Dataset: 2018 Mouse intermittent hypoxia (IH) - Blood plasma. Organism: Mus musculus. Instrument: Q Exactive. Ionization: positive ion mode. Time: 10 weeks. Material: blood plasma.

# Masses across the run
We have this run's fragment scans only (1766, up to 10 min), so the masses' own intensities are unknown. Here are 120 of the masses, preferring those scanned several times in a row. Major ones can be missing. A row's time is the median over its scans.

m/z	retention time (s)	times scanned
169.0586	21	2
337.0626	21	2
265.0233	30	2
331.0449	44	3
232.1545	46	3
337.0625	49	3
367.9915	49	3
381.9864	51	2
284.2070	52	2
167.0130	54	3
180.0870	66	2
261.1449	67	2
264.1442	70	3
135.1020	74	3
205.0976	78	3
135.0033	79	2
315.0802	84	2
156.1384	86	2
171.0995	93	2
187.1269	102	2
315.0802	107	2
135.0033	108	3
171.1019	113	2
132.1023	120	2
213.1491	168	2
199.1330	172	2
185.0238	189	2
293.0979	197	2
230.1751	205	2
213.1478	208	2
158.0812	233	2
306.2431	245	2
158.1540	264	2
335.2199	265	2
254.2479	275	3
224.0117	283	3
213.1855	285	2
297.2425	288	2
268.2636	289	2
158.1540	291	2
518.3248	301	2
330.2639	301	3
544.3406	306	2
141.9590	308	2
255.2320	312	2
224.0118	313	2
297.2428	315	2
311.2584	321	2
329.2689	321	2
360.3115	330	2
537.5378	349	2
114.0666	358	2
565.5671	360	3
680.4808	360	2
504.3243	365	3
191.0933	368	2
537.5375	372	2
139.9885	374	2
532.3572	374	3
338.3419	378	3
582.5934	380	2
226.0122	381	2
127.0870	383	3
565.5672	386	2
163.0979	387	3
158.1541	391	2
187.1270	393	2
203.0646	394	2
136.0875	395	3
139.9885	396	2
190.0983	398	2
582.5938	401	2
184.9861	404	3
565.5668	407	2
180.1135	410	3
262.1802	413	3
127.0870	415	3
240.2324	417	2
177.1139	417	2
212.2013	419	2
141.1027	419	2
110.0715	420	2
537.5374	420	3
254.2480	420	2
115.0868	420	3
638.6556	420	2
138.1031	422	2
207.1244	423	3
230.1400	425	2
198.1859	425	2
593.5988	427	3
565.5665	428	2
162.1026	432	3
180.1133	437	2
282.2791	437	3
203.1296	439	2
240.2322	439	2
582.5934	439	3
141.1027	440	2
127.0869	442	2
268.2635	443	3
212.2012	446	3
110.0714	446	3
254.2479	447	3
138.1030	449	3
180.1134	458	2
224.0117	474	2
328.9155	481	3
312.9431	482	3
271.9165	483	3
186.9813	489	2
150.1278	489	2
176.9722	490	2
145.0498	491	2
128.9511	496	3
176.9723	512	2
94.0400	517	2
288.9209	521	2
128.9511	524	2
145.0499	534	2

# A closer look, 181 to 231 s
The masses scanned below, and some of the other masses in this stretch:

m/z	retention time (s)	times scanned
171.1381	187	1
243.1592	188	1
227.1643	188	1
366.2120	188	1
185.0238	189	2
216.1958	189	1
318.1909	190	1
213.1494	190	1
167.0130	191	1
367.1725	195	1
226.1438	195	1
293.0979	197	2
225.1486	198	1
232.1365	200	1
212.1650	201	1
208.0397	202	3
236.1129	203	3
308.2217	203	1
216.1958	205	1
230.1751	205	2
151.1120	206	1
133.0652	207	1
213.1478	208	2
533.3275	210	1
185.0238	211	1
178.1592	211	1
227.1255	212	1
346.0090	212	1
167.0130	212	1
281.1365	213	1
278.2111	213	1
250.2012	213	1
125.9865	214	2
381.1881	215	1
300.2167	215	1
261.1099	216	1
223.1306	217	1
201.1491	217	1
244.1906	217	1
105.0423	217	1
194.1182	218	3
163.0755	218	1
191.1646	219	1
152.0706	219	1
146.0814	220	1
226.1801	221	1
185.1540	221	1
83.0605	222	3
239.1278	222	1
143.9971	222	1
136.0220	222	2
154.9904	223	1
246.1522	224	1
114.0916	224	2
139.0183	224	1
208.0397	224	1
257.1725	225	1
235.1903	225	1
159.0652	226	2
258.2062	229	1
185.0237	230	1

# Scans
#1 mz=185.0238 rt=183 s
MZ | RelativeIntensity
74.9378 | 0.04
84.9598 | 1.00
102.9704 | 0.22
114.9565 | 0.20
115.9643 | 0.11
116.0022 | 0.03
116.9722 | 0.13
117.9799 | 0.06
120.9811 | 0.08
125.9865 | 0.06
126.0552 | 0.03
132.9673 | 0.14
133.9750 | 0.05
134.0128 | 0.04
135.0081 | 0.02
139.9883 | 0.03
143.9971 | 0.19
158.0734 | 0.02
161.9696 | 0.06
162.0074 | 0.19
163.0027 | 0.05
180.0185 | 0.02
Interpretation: Likely inorganic or metal-containing ion. Confidence 0.80.

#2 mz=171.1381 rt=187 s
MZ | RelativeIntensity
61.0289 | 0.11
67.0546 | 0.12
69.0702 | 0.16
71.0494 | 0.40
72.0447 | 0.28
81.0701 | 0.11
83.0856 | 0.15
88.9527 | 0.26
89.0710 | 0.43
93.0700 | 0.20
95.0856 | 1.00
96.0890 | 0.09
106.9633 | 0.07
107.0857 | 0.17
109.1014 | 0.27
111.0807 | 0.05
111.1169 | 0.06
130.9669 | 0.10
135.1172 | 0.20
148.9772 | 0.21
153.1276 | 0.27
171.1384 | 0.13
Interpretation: Losses from the precursor: H2O to 153.1276, 2 H2O to 135.1172. Ion C10H19O2+, likely [M+H]+ of C10H18O2; structure open. Confidence 0.82.

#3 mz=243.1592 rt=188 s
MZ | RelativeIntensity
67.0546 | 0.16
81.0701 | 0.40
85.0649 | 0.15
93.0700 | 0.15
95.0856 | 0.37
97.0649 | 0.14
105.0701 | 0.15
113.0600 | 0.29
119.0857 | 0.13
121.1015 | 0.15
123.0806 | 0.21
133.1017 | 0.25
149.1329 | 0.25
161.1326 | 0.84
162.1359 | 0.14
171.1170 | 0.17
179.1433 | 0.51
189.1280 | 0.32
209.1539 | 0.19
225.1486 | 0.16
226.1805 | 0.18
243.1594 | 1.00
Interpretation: Losses from the precursor: H2O to 225.1486, 3 H2O to 189.1280, CH2O2 + H2O to 179.1433. Assigned ions: 189.1280 C13H17O+, 179.1433 C12H19O+, 161.1326 C12H17+, 113.0600 C6H9O2+, 95.0856 C7H11+, 81.0701 C6H9+. Ion C13H23O4+, likely [M+H]+ of C13H22O4; structure open. Confidence 0.94. Class: Fatty Acyls.

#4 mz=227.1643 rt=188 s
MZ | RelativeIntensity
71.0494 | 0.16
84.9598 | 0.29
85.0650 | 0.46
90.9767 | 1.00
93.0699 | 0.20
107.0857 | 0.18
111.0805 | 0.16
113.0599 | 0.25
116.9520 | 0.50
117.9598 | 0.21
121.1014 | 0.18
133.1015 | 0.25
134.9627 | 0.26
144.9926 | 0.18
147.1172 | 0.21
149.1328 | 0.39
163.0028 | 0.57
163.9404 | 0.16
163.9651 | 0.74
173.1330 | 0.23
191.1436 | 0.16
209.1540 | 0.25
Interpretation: Losses from the precursor: H2O to 209.1540, 2 H2O to 191.1436, 3 H2O to 173.1330. Ion C13H23O3+, likely [M+H]+ of C13H22O3; structure open. Much of the strong signal is not assigned to this ion.

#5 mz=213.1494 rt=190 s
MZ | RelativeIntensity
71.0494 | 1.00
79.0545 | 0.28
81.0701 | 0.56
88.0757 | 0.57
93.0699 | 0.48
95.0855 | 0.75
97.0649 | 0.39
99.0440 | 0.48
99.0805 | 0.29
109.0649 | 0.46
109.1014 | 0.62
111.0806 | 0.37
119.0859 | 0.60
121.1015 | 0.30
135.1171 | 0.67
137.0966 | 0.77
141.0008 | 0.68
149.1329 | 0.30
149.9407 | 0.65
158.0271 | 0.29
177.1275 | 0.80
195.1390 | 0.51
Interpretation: Losses from the precursor: H2O to 195.1390, 2 H2O to 177.1275, CH2O2 + H2O to 149.1329. Fragments with one fitting formula: 137.0966 C9H13O+, 135.1171 C10H15+, 109.1014 C8H13+, 95.0855 C7H11+, 71.0494 C4H7O+. No confident formula. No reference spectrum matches.

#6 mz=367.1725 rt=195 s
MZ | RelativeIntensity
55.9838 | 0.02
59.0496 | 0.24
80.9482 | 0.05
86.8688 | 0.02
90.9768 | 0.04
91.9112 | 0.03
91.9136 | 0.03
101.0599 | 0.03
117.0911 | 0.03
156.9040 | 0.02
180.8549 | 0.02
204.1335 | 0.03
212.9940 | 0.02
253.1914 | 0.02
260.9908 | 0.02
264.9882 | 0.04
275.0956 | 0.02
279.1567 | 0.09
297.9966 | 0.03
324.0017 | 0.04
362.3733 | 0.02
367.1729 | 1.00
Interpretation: Ion formula probably C17H28NaO7+. This scan alone may not settle the call. Confidence 0.71.

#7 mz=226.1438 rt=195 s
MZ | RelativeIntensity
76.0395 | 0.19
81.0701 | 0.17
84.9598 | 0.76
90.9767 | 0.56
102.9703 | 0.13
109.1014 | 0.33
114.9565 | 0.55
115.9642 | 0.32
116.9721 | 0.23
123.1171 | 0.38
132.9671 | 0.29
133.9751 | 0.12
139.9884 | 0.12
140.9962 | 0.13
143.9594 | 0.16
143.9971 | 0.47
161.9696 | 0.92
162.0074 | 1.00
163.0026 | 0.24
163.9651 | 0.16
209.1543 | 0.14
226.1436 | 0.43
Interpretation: The ion is C12H20NO3+. This scan alone may not settle the call. Much of the strong signal is not assigned to this ion.

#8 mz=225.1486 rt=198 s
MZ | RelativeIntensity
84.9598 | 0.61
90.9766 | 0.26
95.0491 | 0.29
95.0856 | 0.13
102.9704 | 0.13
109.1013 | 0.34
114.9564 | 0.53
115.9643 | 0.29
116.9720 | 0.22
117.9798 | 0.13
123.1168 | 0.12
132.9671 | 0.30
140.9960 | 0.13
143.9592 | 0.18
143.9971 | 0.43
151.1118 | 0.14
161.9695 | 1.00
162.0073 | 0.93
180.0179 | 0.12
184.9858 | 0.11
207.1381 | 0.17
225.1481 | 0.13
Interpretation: Losses from the precursor: H2O to 207.1381. Ion formula probably C13H21O3+. This ion alone may not settle the call. Much of the strong signal is not assigned to this ion.

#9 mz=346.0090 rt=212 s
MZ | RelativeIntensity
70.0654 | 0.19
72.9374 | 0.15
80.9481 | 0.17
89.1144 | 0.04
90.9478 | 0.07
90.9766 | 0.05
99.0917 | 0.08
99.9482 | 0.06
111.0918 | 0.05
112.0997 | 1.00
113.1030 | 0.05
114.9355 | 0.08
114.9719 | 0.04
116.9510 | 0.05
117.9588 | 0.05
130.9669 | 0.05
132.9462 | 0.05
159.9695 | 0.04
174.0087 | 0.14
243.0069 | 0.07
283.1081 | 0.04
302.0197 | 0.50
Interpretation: Losses from the precursor: CO2 to 302.0197. Fragments with one fitting formula: 99.0917 C5H11N2+, 70.0654 C4H8N+. Possible markers: 70.0654 (proline immonium). No confident formula. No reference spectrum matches.

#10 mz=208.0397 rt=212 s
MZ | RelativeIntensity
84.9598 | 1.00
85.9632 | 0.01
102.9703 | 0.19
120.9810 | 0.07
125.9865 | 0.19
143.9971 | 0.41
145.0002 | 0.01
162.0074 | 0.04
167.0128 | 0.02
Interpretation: Probably not a sample metabolite as such: calcium adduct ion, CaC7H10N3O2+. Confidence 0.80.

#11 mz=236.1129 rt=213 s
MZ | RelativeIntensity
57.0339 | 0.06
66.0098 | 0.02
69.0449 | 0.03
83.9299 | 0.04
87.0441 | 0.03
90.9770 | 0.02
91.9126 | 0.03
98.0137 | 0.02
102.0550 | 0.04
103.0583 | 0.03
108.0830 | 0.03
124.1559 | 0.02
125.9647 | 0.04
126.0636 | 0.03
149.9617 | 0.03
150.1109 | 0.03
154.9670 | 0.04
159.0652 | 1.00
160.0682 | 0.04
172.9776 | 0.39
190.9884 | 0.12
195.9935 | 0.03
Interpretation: Peaks explained: 159.0652 C7H11O4+, 57.0339 C3H5O+. Likely triacetin, CC(=O)OCC(COC(C)=O)OC(C)=O (C9H14O6, [M+NH4]+). Confidence 0.83.
Candidates for C9H14O6 [M+NH4]+, with the chance of each: triacetin, CC(=O)OCC(COC(C)=O)OC(C)=O 0.83; 1,1-diacetyloxypropan-2-yl acetate, CC(=O)OC(C)C(OC(C)=O)OC(C)=O 0.04; none of these 0.13

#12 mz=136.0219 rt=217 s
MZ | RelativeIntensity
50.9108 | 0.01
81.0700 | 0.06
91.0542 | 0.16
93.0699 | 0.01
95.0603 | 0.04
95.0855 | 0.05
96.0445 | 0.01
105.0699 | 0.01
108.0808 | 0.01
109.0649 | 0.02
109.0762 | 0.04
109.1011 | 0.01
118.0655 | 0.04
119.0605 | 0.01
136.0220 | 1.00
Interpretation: No confident formula. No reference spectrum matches.

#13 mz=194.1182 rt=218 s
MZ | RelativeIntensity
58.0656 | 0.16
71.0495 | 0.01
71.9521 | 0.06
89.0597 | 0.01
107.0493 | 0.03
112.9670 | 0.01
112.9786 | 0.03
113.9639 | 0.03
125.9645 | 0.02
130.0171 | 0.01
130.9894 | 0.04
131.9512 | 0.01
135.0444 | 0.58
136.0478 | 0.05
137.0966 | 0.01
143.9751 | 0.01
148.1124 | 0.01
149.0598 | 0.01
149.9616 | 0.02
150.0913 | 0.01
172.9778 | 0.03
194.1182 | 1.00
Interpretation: Losses from the precursor: C3H9N to 135.0444. Ion C11H16NO2+, likely [M]+ of C11H16NO2; structure open. Confidence 0.78.
Candidates for C11H16NO2 [M]+, with the chance of each: (4-carboxyphenyl)methyl-trimethylazanium, C[N+](C)(C)Cc1ccc(C(=O)O)cc1 0.48; (3-carboxyphenyl)methyl-trimethylazanium, C[N+](C)(C)Cc1cccc(C(=O)O)c1 0.03; none of these 0.49

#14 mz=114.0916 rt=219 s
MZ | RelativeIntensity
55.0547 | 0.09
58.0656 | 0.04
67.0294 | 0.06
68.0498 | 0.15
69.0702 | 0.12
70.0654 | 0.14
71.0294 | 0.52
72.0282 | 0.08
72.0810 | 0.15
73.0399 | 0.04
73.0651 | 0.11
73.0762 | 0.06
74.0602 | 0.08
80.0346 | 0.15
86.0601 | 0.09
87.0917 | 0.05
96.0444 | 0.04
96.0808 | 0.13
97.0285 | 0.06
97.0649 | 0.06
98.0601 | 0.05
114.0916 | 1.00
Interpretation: Losses from the precursor: H2O to 96.0808, C2H2O to 72.0810, CH3NO to 69.0702, C2H6O to 68.0498. Peaks explained: 72.0810 C4H10N+, 68.0498 C4H6N+. Ion C6H12NO+, likely [M+H]+ of C6H11NO; structure open. Confidence 0.75.

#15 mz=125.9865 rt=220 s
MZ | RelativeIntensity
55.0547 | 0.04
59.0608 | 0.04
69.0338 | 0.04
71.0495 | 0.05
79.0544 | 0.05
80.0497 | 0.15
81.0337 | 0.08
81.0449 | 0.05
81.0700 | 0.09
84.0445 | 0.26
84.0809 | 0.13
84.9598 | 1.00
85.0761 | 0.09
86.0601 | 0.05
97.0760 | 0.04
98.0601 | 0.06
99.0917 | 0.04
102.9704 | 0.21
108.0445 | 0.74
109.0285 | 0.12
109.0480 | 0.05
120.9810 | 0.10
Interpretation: No confident formula. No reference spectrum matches.

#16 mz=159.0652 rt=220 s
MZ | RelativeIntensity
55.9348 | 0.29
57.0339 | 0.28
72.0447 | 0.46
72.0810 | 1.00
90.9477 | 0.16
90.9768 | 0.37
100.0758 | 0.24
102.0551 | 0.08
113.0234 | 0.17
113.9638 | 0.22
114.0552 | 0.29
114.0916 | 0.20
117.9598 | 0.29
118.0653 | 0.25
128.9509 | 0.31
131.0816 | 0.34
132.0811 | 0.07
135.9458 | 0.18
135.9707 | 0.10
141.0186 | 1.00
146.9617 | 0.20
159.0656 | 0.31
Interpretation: Losses from the precursor: C2H6O to 113.0234. The ion is C7H11O4+. Possibly formed in the source. Much of the strong signal is not assigned to this ion.

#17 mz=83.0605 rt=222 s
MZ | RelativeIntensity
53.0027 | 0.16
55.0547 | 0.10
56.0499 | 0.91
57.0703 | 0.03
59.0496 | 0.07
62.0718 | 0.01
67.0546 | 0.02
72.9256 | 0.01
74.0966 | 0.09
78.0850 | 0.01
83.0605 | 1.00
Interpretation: Losses from the precursor: HCN to 56.0499. Ion C4H7N2+, likely [M+H]+ of C4H6N2; structure open. Confidence 0.89.
Candidates for C4H6N2 [M+H]+, with the chance of each: Fomepizole, Cc1cn[nH]c1 0.42; 4-methylimidazole, Cc1cnc[nH]1 0.08; none of these 0.50

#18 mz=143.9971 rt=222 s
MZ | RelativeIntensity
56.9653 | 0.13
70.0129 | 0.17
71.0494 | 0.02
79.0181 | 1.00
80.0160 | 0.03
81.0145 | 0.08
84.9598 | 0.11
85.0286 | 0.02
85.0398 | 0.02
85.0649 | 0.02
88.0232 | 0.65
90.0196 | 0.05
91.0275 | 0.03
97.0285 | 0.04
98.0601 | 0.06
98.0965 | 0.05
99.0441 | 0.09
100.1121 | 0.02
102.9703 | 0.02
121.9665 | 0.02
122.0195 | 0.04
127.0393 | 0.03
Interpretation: Fragments with one fitting formula: 79.0181 C5H3O+. No confident formula. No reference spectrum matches.

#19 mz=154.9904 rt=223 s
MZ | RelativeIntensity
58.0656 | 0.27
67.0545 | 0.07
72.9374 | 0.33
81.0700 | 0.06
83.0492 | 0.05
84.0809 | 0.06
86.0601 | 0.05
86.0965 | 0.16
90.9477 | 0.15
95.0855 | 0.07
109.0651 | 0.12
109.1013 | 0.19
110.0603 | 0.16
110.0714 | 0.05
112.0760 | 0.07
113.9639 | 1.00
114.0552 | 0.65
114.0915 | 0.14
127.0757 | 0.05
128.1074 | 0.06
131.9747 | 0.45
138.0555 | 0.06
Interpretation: Probably not a sample metabolite as such: iron adduct ion, FeC4H7N2O+. Confidence 0.88.

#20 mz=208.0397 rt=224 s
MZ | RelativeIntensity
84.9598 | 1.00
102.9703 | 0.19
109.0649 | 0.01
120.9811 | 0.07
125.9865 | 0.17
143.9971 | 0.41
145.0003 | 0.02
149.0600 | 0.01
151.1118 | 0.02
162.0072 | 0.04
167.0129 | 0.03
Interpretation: Probably not a sample metabolite as such: calcium adduct ion, CaC7H10N3O2+. Confidence 0.80.

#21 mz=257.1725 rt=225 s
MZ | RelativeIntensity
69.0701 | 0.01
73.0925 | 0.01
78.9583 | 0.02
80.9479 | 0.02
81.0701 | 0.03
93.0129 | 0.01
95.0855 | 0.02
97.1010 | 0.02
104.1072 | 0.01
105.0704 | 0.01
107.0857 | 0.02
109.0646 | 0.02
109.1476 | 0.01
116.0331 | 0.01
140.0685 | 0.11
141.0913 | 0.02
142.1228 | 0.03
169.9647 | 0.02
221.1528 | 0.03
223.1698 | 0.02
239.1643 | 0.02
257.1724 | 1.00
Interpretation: Losses from the precursor: 2 H2O to 221.1528. The ion is C12H26NaO4+. This ion alone may not settle the call.

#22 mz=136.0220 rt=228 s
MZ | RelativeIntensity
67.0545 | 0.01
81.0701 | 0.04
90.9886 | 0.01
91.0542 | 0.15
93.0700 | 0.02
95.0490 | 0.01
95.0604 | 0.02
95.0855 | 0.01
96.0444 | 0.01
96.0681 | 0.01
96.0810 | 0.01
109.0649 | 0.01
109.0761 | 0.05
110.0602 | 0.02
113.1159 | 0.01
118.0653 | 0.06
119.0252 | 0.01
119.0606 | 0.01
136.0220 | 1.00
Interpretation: No confident formula. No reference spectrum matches.

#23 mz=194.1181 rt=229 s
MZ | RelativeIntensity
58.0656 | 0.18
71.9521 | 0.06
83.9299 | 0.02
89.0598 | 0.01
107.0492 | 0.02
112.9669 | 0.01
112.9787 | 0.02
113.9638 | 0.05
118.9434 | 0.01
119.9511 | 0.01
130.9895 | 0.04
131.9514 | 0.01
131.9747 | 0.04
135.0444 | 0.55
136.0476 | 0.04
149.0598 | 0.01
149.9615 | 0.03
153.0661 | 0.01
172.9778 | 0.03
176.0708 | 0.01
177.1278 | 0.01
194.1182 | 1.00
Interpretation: Losses from the precursor: C3H9N to 135.0444. Ion C11H16NO2+, likely [M]+ of C11H16NO2; structure open. Confidence 0.77.
Candidates for C11H16NO2 [M]+, with the chance of each: (4-carboxyphenyl)methyl-trimethylazanium, C[N+](C)(C)Cc1ccc(C(=O)O)cc1 0.48; (3-carboxyphenyl)methyl-trimethylazanium, C[N+](C)(C)Cc1cccc(C(=O)O)c1 0.03; none of these 0.49

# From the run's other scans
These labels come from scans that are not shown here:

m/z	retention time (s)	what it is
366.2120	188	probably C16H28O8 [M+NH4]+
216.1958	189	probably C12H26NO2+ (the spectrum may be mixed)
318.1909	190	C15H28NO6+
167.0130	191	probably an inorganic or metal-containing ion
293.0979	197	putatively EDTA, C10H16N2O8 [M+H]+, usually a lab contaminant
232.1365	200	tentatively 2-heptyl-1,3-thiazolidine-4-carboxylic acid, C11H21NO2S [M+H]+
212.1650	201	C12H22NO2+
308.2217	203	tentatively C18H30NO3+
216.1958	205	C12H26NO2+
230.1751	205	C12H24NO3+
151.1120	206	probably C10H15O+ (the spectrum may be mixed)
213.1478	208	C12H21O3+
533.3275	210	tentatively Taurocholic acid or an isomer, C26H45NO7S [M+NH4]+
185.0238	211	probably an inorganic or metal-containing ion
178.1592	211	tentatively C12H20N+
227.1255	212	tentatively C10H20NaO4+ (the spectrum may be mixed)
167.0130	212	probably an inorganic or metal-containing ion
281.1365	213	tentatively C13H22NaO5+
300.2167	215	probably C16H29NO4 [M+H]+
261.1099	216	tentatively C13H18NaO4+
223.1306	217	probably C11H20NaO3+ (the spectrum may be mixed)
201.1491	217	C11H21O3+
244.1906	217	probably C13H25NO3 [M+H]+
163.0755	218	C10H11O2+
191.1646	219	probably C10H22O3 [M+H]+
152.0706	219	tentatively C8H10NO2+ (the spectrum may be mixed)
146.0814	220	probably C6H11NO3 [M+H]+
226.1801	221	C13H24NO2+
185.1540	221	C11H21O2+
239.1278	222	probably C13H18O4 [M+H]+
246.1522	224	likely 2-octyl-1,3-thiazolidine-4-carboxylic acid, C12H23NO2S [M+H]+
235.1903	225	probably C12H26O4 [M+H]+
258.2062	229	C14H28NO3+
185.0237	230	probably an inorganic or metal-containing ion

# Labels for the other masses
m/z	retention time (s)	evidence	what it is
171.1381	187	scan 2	probably C10H18O2 [M+H]+
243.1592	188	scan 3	probably C13H22O4 [M+H]+
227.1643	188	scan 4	probably C13H22O3 [M+H]+ (the spectrum may be mixed)
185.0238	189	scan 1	probably an inorganic or metal-containing ion
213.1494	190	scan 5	no label
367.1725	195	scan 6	tentatively C17H28NaO7+
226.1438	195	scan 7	probably C12H20NO3+ (the spectrum may be mixed)
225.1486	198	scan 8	tentatively C13H21O3+ (the spectrum may be mixed)
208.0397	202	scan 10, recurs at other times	probably a calcium adduct ion (perhaps background, or a peak's tail)
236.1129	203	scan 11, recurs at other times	likely triacetin, C9H14O6 [M+NH4]+ (perhaps background, or a peak's tail)
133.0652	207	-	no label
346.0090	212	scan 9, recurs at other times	no label (perhaps background, or a peak's tail)
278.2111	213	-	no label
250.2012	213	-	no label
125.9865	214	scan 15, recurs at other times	no label (perhaps background, or a peak's tail)
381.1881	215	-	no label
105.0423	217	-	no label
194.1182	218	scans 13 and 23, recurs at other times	probably C11H16NO2 [M]+ (perhaps background, or a peak's tail)
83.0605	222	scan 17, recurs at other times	probably C4H6N2 [M+H]+ (perhaps background, or a peak's tail)
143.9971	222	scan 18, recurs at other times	no label (perhaps background, or a peak's tail)
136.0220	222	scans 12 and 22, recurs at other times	no label (perhaps background, or a peak's tail)
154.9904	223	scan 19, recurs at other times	probably an iron adduct ion (perhaps background, or a peak's tail)
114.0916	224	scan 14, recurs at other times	probably C6H11NO [M+H]+ (perhaps background, or a peak's tail)
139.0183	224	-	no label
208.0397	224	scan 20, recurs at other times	probably a calcium adduct ion (perhaps background, or a peak's tail)
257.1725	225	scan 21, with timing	probably [M+Na]+ of the molecule that gives 235.1903 (C12H26O4)
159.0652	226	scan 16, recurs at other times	probably C7H11O4+ (the spectrum may be mixed) (perhaps background, or a peak's tail)

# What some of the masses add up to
- At 225 s, 2 masses probably come from one molecule, C12H26O4: 235.1903 [M+H]+ and 257.1725 [M+Na]+.